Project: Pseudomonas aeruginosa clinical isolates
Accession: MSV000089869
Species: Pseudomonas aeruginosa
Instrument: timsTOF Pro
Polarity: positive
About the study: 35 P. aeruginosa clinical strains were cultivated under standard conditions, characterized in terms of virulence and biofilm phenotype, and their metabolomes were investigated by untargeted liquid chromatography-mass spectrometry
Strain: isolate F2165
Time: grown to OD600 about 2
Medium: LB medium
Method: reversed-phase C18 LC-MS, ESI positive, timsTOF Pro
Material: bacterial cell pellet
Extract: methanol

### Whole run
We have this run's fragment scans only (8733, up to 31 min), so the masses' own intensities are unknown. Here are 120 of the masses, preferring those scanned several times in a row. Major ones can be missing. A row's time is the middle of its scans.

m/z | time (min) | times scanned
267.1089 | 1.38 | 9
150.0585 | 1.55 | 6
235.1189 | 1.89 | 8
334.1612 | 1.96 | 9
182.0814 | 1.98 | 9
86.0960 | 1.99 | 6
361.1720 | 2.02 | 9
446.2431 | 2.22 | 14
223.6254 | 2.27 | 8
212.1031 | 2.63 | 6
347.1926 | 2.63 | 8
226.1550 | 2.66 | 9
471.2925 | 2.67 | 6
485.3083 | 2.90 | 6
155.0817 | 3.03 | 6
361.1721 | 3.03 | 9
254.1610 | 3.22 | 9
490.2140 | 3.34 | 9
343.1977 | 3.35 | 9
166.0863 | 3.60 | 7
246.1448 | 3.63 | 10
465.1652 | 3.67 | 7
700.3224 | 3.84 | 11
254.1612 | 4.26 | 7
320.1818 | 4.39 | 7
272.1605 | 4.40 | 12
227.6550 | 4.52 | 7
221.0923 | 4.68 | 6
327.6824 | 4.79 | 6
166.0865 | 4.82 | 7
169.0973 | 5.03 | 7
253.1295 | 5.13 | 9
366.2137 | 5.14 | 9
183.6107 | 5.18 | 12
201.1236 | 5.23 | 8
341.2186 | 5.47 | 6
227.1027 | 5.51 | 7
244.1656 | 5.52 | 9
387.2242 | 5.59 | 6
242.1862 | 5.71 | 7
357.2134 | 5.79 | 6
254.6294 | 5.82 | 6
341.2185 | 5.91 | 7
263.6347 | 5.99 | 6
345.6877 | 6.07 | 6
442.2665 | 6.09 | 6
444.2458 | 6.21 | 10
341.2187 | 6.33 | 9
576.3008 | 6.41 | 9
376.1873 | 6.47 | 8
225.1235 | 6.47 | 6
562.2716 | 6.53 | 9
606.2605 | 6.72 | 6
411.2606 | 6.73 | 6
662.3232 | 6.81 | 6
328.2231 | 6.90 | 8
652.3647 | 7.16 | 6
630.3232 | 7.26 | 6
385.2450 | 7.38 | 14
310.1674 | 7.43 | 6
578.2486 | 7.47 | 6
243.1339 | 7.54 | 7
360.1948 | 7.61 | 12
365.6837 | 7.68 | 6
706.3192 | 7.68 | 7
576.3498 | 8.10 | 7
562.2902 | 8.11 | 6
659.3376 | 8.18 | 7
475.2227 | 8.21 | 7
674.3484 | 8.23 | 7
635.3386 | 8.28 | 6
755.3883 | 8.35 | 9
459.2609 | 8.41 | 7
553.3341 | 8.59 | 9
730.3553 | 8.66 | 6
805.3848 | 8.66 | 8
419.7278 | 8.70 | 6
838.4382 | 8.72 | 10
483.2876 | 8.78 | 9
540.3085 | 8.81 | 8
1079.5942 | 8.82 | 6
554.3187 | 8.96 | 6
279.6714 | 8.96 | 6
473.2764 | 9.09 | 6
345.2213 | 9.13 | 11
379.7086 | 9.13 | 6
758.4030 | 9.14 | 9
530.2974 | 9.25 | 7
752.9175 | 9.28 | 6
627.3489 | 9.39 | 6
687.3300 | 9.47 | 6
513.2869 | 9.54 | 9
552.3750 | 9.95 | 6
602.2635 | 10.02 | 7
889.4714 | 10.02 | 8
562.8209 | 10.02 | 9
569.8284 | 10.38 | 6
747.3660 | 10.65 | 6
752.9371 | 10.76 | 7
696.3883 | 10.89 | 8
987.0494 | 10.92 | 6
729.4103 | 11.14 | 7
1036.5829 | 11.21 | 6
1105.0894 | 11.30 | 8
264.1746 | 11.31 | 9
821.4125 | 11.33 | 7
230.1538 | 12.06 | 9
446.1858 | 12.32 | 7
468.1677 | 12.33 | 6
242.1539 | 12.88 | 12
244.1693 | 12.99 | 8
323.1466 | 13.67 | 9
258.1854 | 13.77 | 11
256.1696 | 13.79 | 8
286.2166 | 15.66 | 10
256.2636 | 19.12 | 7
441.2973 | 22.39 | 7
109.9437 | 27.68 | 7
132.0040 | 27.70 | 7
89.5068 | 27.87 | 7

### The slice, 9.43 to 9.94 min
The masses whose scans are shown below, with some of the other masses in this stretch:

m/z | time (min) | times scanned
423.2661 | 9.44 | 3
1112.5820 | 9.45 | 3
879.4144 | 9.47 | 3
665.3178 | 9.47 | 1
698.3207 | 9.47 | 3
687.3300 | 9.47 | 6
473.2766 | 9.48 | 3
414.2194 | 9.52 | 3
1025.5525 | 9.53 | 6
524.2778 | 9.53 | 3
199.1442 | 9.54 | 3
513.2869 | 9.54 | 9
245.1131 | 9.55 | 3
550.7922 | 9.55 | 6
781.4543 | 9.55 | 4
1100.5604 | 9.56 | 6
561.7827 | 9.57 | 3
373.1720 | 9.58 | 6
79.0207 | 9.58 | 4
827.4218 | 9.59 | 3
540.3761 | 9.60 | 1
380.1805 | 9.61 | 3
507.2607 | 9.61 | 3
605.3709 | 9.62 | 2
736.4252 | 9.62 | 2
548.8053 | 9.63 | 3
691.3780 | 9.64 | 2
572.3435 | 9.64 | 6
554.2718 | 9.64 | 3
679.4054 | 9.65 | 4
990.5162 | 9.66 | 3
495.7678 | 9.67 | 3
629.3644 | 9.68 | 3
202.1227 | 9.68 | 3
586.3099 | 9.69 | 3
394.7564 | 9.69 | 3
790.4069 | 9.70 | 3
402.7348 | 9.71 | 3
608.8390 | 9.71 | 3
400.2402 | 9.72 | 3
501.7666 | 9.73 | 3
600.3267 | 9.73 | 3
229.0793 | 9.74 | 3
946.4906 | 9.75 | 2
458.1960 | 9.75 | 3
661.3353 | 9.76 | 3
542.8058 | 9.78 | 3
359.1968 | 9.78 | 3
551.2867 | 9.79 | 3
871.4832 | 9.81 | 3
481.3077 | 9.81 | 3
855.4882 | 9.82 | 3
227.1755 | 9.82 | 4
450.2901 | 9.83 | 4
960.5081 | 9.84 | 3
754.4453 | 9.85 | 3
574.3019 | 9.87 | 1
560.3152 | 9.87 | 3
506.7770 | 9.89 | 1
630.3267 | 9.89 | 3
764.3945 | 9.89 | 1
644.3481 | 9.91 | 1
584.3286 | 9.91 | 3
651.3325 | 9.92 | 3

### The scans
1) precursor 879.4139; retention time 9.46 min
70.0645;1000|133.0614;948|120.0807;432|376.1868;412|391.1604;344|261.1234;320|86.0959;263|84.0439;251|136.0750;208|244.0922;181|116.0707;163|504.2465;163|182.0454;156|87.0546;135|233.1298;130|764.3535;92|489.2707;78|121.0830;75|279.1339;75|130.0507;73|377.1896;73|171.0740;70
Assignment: Fragments with one fitting formula: 130.0507 C5H8NO3+, 120.0807 C8H10N+, 116.0707 C5H10NO2+, 86.0959 C5H12N+, 84.0439 C4H6NO+, 70.0645 C4H8N+. Commonly read as 120.0807 (phenylalanine immonium), 86.0959 (leucine or isoleucine immonium), 84.0439 (glutamate or glutamine fragment), though other structures fit. Formula: undetermined. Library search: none.

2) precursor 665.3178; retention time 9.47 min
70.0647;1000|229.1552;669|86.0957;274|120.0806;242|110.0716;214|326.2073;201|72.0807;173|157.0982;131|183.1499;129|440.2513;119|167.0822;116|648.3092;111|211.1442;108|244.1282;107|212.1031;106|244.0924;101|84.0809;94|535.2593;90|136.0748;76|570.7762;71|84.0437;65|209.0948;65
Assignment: Ion formula probably C35H45N4O9+. (p = 0.60).
Peak formulas, by exact mass: m/z 70.0647 C4H8N+ | m/z 72.0807 C4H10N+ | m/z 84.0437 C4H6NO+ | m/z 84.0809 C5H10N+ | m/z 86.0957 C5H12N+ | m/z 110.0716 C5H8N3+ | m/z 120.0806 C8H10N+ | m/z 157.0982 C7H13N2O2+ | m/z 167.0822 C8H11N2O2+ | m/z 183.1499 C10H19N2O+ | m/z 211.1442 C11H19N2O2+ | m/z 212.1031 C9H14N3O3+ | m/z 229.1552 C11H21N2O3+ | m/z 244.0924 C9H14N3O5+ | m/z 326.2073 C16H28N3O4+ | m/z 535.2593 C34H35N2O4+

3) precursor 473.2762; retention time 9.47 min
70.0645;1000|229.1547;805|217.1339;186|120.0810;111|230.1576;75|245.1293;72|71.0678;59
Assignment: Ion formula C25H37N4O5+; adduct and structure open. (p = 0.94). Class: Polypeptides.
Peak formulas, by exact mass: m/z 70.0645 C4H8N+ | m/z 120.0810 C8H10N+ | m/z 217.1339 C13H17N2O+ | m/z 229.1547 C11H21N2O3+ | m/z 245.1293 C14H17N2O2+

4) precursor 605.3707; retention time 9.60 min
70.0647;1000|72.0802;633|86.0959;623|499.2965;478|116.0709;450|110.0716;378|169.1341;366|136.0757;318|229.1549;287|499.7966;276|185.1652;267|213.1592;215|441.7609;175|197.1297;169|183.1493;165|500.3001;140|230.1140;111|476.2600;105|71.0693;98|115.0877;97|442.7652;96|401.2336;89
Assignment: Fragments with one fitting formula: 169.1341 C9H17N2O+, 136.0757 C8H10NO+, 116.0709 C5H10NO2+, 110.0716 C5H8N3+, 86.0959 C5H12N+, 72.0802 C4H10N+, 70.0647 C4H8N+. Commonly read as 136.0757 (tyrosine immonium), 110.0716 (histidine immonium), 86.0959 (leucine or isoleucine immonium), though other structures fit. Formula: undetermined. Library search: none.

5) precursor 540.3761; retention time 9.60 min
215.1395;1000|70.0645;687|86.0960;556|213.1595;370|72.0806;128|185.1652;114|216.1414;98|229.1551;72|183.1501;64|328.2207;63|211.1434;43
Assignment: Ion C27H50N5O6+, likely [M+H]+ of C27H49N5O6; structure open. (p = 0.96). Class: Polypeptides.
Peak formulas, by exact mass: m/z 70.0645 C4H8N+ | m/z 72.0806 C4H10N+ | m/z 86.0960 C5H12N+ | m/z 183.1501 C10H19N2O+ | m/z 185.1652 C10H21N2O+ | m/z 213.1595 C11H21N2O2+ | m/z 215.1395 C10H19N2O3+ | m/z 229.1551 C11H21N2O3+ | m/z 328.2207 C11H30N5O6+

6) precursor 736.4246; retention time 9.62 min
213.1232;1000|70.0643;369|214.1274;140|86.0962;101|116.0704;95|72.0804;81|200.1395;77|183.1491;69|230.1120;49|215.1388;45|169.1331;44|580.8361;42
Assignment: Fragments with one fitting formula: 116.0704 C5H10NO2+, 86.0962 C5H12N+, 72.0804 C4H10N+. Formula: undetermined. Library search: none.

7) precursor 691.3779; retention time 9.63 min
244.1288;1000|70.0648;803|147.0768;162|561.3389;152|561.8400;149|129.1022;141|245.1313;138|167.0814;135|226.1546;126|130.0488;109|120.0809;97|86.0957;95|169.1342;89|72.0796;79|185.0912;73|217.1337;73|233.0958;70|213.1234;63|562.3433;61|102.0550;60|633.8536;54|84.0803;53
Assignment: Ion formula probably C32H51N8O9+. (p = 0.56).
Peak formulas, by exact mass: m/z 70.0648 C4H8N+ | m/z 84.0803 C5H10N+ | m/z 86.0957 C5H12N+ | m/z 102.0550 C4H8NO2+ | m/z 120.0809 C8H10N+ | m/z 129.1022 C6H13N2O+ | m/z 147.0768 C5H11N2O3+ | m/z 167.0814 C8H11N2O2+ | m/z 169.1342 C9H17N2O+ | m/z 213.1234 C10H17N2O3+ | m/z 217.1337 C13H17N2O+ | m/z 226.1546 C11H20N3O2+ | m/z 244.1288 C10H18N3O4+ | m/z 561.3389 C28H45N6O6+

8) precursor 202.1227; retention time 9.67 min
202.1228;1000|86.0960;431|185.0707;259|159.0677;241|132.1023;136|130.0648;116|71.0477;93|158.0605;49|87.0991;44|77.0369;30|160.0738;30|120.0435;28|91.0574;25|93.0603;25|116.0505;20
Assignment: Ion C13H16NO+, likely [M+H]+ of C13H15NO; structure open. This scan alone may not settle the call. (p = 0.91).
Possible structures for C13H15NO [M+H]+ (probability): 2-butan-2-yl-1H-quinolin-4-one, CCC(C)c1cc(=O)c2ccccc2[nH]1 (0.28) | not listed (0.72)
Peak formulas, by exact mass: m/z 86.0960 C5H12N+ | m/z 116.0505 C8H6N+ (C5H10O lost) | m/z 130.0648 C9H8N+ (C4H8O lost) | m/z 158.0605 C10H8NO+ (C3H8 lost) | m/z 159.0677 C10H9NO+• | m/z 202.1228 C13H16NO+ precursor

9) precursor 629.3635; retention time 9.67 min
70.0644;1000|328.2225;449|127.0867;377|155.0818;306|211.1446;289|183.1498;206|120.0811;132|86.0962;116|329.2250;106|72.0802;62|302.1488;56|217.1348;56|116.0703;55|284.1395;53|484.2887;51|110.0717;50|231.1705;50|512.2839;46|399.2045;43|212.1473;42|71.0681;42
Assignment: Ion C32H49N6O7+, likely [M+H]+ of C32H48N6O7; structure open. (p = 0.97). Class: Polypeptides.
Possible structures for C32H48N6O7 [M+H]+ (probability): CCC(C)C(NC(=O)C1CCCN1C(=O)C(Cc1ccccc1)NC(=O)C1CCCN1C(=O)CN)C(=O)NC(C(=O)O)C(C)C (0.44) | CC(C)CC(NC(=O)C1CCCN1C(=O)C(Cc1ccccc1)NC(=O)C1CCCN1C(=O)CN)C(=O)NC(C(=O)O)C(C)C (in silico) (0.07) | not listed (0.49)
Peak formulas, by exact mass: m/z 70.0644 C4H8N+ | m/z 72.0802 C4H10N+ | m/z 86.0962 C5H12N+ | m/z 110.0717 C5H8N3+ | m/z 116.0703 C5H10NO2+ | m/z 120.0811 C8H10N+ | m/z 127.0867 C6H11N2O+ | m/z 155.0818 C7H11N2O2+ | m/z 183.1498 C10H19N2O+ | m/z 211.1446 C11H19N2O2+ | m/z 231.1705 C11H23N2O3+ | m/z 284.1395 C16H18N3O2+ | m/z 328.2225 C16H30N3O4+

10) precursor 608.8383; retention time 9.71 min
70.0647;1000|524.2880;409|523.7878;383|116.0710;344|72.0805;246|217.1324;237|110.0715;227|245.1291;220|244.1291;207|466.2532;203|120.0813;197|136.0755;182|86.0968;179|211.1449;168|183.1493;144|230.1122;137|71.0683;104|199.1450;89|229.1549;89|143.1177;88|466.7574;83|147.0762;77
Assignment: Fragments with one fitting formula: 147.0762 C5H11N2O3+, 120.0813 C8H10N+, 116.0710 C5H10NO2+, 110.0715 C5H8N3+, 86.0968 C5H12N+, 72.0805 C4H10N+, 70.0647 C4H8N+. Commonly read as 120.0813 (phenylalanine immonium), 110.0715 (histidine immonium), 86.0968 (leucine or isoleucine immonium), though other structures fit. Formula: undetermined. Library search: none.

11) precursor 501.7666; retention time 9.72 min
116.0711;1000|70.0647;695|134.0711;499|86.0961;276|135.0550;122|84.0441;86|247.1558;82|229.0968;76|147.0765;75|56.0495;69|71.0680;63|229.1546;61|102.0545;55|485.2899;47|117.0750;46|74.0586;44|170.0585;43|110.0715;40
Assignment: Fragments with one fitting formula: 147.0765 C5H11N2O3+, 134.0711 C7H8N3+, 116.0711 C5H10NO2+, 102.0545 C4H8NO2+, 86.0961 C5H12N+, 84.0441 C4H6NO+, 70.0647 C4H8N+, 56.0495 C3H6N+. Commonly read as 86.0961 (leucine or isoleucine immonium), 70.0647 (proline immonium), though other structures fit. Formula: undetermined. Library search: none.

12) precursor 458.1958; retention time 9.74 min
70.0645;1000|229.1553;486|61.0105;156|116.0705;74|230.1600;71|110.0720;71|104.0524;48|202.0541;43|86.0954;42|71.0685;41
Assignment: Ion formula C20H32N3O7S+; adduct and structure open. (p = 0.99). Class: Carboxylic acids and derivatives.
Peak formulas, by exact mass: m/z 61.0105 C2H5S+ | m/z 70.0645 C4H8N+ | m/z 104.0524 C4H10NS+ | m/z 110.0720 C5H8N3+ | m/z 116.0705 C5H10NO2+ | m/z 202.0541 C8H12NO3S+ | m/z 229.1553 C11H21N2O3+

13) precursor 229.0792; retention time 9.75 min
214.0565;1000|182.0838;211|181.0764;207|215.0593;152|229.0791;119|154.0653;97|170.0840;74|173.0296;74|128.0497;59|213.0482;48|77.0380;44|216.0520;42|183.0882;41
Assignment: Ion C13H13N2S+, likely [M+H]+ of C13H12N2S; structure open. (p = 0.95).
Possible structures for C13H12N2S [M+H]+ (probability): 1-methyl-4-methylthio-beta-carboline, CSc1cnc(C)c2[nH]c3ccccc3c12 (0.41) | CSc1ccc2c(c1)[nH]c1c(C)nccc12 (in silico) (0.03) | CSc1cc2c([nH]c3ccccc32)c(C)n1 (in silico) (0.03) | not listed (0.53)
Peak formulas, by exact mass: m/z 77.0380 C6H5+ | m/z 128.0497 C9H6N+ | m/z 154.0653 C11H8N+ (C2H5NS lost) | m/z 181.0764 C12H9N2+ (CH4S lost) | m/z 182.0838 C12H10N2+• | m/z 213.0482 C12H9N2S+ (CH4 lost) | m/z 214.0565 C12H10N2S+• | m/z 229.0791 C13H13N2S+ precursor

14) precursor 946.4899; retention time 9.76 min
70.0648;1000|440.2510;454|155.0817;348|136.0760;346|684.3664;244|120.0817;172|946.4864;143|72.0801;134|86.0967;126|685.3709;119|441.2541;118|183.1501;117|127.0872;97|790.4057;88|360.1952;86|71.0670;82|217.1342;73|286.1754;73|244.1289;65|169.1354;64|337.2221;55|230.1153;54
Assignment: Fragments with one fitting formula: 155.0817 C7H11N2O2+, 136.0760 C8H10NO+, 127.0872 C6H11N2O+, 86.0967 C5H12N+, 70.0648 C4H8N+. Commonly read as 136.0760 (tyrosine immonium), 70.0648 (proline immonium), though other structures fit. Formula: undetermined. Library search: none.

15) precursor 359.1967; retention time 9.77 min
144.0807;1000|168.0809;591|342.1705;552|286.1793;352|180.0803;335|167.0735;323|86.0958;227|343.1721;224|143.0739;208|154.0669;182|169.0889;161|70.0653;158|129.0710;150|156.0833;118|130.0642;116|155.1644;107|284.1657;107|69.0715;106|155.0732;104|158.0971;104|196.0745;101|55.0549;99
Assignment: Ion C20H27N2O4+, likely [M+H]+ of C20H26N2O4; structure open. (p = 0.95).
Possible structures for C20H26N2O4 [M+H]+ (probability): O=C(O)CCCCCCCC1NC(C(=O)O)Cc2c1[nH]c1ccccc21 (in silico) (0.10) | not listed (0.90)
Peak formulas, by exact mass: m/z 55.0549 C4H7+ | m/z 70.0653 C4H8N+ | m/z 86.0958 C5H12N+ | m/z 129.0710 C10H9+ | m/z 143.0739 C10H9N+• | m/z 144.0807 C10H10N+ | m/z 155.0732 C11H9N+• | m/z 158.0971 C11H12N+ | m/z 167.0735 C12H9N+• | m/z 168.0809 C12H10N+ | m/z 169.0889 C12H11N+• | m/z 180.0803 C13H10N+ | m/z 284.1657 C18H22NO2+ (C2H5NO2 lost) | m/z 286.1793 C18H24NO2+ (C2H3NO2 lost) | m/z 342.1705 C20H24NO4+ (NH3 lost)

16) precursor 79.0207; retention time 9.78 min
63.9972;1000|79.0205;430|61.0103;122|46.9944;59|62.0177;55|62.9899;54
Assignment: Likely Dimethyl sulfoxide, C[S+](C)[O-] (C2H6OS, [M+H]+). (p = 0.78).
Possible structures for C2H6OS [M+H]+ (probability): Dimethyl sulfoxide, C[S+](C)[O-] (0.78) | not listed (0.22)
Peak formulas, by exact mass: m/z 46.9944 CH3S+ (CH4O lost) | m/z 61.0103 C2H5S+ (H2O lost) | m/z 62.9899 CH3OS+ (CH4 lost) | m/z 79.0205 C2H7OS+ precursor

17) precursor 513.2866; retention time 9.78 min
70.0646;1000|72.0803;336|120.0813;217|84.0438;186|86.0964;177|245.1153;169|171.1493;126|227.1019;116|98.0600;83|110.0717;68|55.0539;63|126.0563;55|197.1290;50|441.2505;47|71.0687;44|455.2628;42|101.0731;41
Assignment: Fragments with one fitting formula: 171.1493 C9H19N2O+, 120.0813 C8H10N+, 98.0600 C5H8NO+, 86.0964 C5H12N+, 84.0438 C4H6NO+, 72.0803 C4H10N+, 70.0646 C4H8N+, 55.0539 C4H7+. Commonly read as 120.0813 (phenylalanine immonium), 86.0964 (leucine or isoleucine immonium), 84.0438 (glutamate or glutamine fragment), though other structures fit. Formula: undetermined. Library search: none.

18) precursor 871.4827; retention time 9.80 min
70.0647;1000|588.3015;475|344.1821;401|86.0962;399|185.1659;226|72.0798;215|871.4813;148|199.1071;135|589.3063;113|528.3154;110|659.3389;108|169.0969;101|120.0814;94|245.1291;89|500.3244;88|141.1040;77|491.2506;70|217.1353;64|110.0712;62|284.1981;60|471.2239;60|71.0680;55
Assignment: Fragments with one fitting formula: 120.0814 C8H10N+, 110.0712 C5H8N3+, 86.0962 C5H12N+, 70.0647 C4H8N+. Commonly read as 86.0962 (leucine or isoleucine immonium), 70.0647 (proline immonium), though other structures fit. Formula: undetermined. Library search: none.

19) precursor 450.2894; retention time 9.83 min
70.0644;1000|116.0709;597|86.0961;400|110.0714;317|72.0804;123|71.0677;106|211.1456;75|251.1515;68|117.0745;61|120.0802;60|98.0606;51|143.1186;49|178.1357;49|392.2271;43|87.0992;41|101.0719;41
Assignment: Fragments with one fitting formula: 116.0709 C5H10NO2+, 110.0714 C5H8N3+, 98.0606 C5H8NO+, 86.0961 C5H12N+, 72.0804 C4H10N+. Commonly read as 110.0714 (histidine immonium), 86.0961 (leucine or isoleucine immonium), though other structures fit. Formula: undetermined. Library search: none.

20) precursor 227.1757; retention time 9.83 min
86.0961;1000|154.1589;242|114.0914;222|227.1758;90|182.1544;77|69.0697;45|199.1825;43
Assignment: Ion formula C12H23N2O2+; adduct and structure open. (p = 1.00). Class: Carboxylic acids and derivatives.
Peak formulas, by exact mass: m/z 69.0697 C5H9+ | m/z 86.0961 C5H12N+ | m/z 114.0914 C6H12NO+ | m/z 154.1589 C10H20N+ (C2H3NO2 lost) | m/z 182.1544 C11H20NO+ (CH3NO lost) | m/z 227.1758 C12H23N2O2+ precursor

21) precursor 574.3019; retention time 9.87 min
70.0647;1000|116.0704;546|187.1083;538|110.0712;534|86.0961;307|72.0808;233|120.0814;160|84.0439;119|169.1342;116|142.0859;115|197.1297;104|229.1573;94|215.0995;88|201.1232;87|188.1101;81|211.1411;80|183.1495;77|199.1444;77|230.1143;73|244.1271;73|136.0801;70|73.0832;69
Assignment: Fragments with one fitting formula: 169.1342 C9H17N2O+, 120.0814 C8H10N+, 116.0704 C5H10NO2+, 110.0712 C5H8N3+, 86.0961 C5H12N+, 84.0439 C4H6NO+, 72.0808 C4H10N+, 70.0647 C4H8N+. Commonly read as 120.0814 (phenylalanine immonium), 110.0712 (histidine immonium), 86.0961 (leucine or isoleucine immonium), though other structures fit. Formula: undetermined. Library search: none.

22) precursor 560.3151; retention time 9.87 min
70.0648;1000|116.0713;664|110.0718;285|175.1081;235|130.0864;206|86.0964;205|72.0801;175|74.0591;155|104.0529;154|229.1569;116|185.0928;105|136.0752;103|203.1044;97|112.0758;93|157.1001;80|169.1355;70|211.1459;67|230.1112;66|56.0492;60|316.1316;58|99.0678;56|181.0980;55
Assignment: Fragments with one fitting formula: 130.0864 C6H12NO2+, 116.0713 C5H10NO2+, 112.0758 C6H10NO+, 86.0964 C5H12N+, 70.0648 C4H8N+, 56.0492 C3H6N+. Commonly read as 86.0964 (leucine or isoleucine immonium), 70.0648 (proline immonium), though other structures fit. Formula: undetermined. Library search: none.

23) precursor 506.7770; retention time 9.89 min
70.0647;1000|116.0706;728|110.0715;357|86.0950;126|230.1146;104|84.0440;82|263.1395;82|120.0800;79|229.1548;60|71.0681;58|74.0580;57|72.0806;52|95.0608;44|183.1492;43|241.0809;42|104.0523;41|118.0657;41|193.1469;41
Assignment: Fragments with one fitting formula: 116.0706 C5H10NO2+, 110.0715 C5H8N3+, 84.0440 C4H6NO+, 72.0806 C4H10N+, 70.0647 C4H8N+. Commonly read as 110.0715 (histidine immonium), 70.0647 (proline immonium), though other structures fit. Formula: undetermined. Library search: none.

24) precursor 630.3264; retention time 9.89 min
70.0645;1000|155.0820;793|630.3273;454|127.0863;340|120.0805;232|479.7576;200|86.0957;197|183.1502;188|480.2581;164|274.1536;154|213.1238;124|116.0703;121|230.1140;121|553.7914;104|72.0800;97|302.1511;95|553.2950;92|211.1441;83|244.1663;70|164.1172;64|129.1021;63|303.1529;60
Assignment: Fragments with one fitting formula: 155.0820 C7H11N2O2+, 120.0805 C8H10N+, 116.0703 C5H10NO2+, 70.0645 C4H8N+. Commonly read as 120.0805 (phenylalanine immonium), 70.0645 (proline immonium), though other structures fit. Formula: undetermined. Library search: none.

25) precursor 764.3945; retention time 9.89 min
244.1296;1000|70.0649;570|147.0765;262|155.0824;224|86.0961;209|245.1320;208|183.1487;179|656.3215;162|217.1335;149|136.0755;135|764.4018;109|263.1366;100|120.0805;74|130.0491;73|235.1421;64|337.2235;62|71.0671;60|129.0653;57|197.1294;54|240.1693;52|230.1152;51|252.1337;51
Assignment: Fragments with one fitting formula: 147.0765 C5H11N2O3+, 129.0653 C5H9N2O2+, 120.0805 C8H10N+, 86.0961 C5H12N+, 70.0649 C4H8N+. Commonly read as 86.0961 (leucine or isoleucine immonium), 70.0649 (proline immonium), though other structures fit. Formula: undetermined. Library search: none.

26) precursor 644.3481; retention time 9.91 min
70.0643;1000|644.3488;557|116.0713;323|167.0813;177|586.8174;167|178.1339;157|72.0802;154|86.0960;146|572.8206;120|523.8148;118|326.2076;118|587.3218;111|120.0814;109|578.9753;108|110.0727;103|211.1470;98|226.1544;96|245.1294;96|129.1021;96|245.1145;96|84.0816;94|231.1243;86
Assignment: Fragments with one fitting formula: 120.0814 C8H10N+, 116.0713 C5H10NO2+, 86.0960 C5H12N+, 84.0816 C5H10N+, 72.0802 C4H10N+. Formula: undetermined. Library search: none.

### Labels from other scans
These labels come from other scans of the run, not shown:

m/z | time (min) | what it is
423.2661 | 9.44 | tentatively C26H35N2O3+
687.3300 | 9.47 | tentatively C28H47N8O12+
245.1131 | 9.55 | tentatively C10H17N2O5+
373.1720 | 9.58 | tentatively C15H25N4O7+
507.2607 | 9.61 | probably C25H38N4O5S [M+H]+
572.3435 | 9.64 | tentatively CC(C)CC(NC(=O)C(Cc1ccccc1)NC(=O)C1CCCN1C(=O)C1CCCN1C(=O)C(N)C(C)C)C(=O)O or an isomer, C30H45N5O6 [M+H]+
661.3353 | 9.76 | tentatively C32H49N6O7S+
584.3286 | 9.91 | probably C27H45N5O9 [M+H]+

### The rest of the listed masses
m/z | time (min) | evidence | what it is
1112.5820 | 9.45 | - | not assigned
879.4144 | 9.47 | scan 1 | not assigned
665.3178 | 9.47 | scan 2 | tentatively C35H45N4O9+
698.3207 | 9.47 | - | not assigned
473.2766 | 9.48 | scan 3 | C25H37N4O5+
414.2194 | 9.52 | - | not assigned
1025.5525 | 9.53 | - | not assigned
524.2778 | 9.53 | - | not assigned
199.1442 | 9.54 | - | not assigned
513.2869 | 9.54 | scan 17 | not assigned
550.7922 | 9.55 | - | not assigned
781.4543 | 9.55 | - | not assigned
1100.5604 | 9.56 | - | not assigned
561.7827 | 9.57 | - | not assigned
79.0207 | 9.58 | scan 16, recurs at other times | likely Dimethyl sulfoxide, C2H6OS [M+H]+, usually a lab contaminant (perhaps background, or a peak's tail)
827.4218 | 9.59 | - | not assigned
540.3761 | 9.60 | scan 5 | probably C27H49N5O6 [M+H]+
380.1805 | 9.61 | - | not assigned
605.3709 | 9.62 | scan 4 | not assigned
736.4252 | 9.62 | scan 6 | not assigned
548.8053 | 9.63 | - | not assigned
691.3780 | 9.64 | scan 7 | tentatively C32H51N8O9+
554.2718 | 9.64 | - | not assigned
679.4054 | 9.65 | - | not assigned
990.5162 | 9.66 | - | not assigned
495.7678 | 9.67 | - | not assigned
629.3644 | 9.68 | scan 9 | probably C32H48N6O7 [M+H]+
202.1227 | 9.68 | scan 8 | probably C13H15NO [M+H]+
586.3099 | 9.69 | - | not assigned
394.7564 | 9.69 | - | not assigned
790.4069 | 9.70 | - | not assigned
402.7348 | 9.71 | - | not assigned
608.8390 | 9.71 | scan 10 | not assigned
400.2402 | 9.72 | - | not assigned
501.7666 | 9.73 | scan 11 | not assigned
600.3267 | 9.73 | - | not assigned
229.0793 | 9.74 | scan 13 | probably C13H12N2S [M+H]+
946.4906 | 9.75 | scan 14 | not assigned
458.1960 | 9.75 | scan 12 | C20H32N3O7S+
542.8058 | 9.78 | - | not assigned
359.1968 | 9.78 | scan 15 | probably C20H26N2O4 [M+H]+
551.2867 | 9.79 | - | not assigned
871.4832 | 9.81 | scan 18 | not assigned
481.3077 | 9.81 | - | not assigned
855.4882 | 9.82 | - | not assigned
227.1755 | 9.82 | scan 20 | C12H23N2O2+
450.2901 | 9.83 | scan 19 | not assigned
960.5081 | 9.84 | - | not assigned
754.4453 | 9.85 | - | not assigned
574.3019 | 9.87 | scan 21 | not assigned
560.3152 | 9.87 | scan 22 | not assigned
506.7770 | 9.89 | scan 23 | not assigned
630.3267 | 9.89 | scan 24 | not assigned
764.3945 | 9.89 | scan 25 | not assigned
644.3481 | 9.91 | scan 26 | not assigned
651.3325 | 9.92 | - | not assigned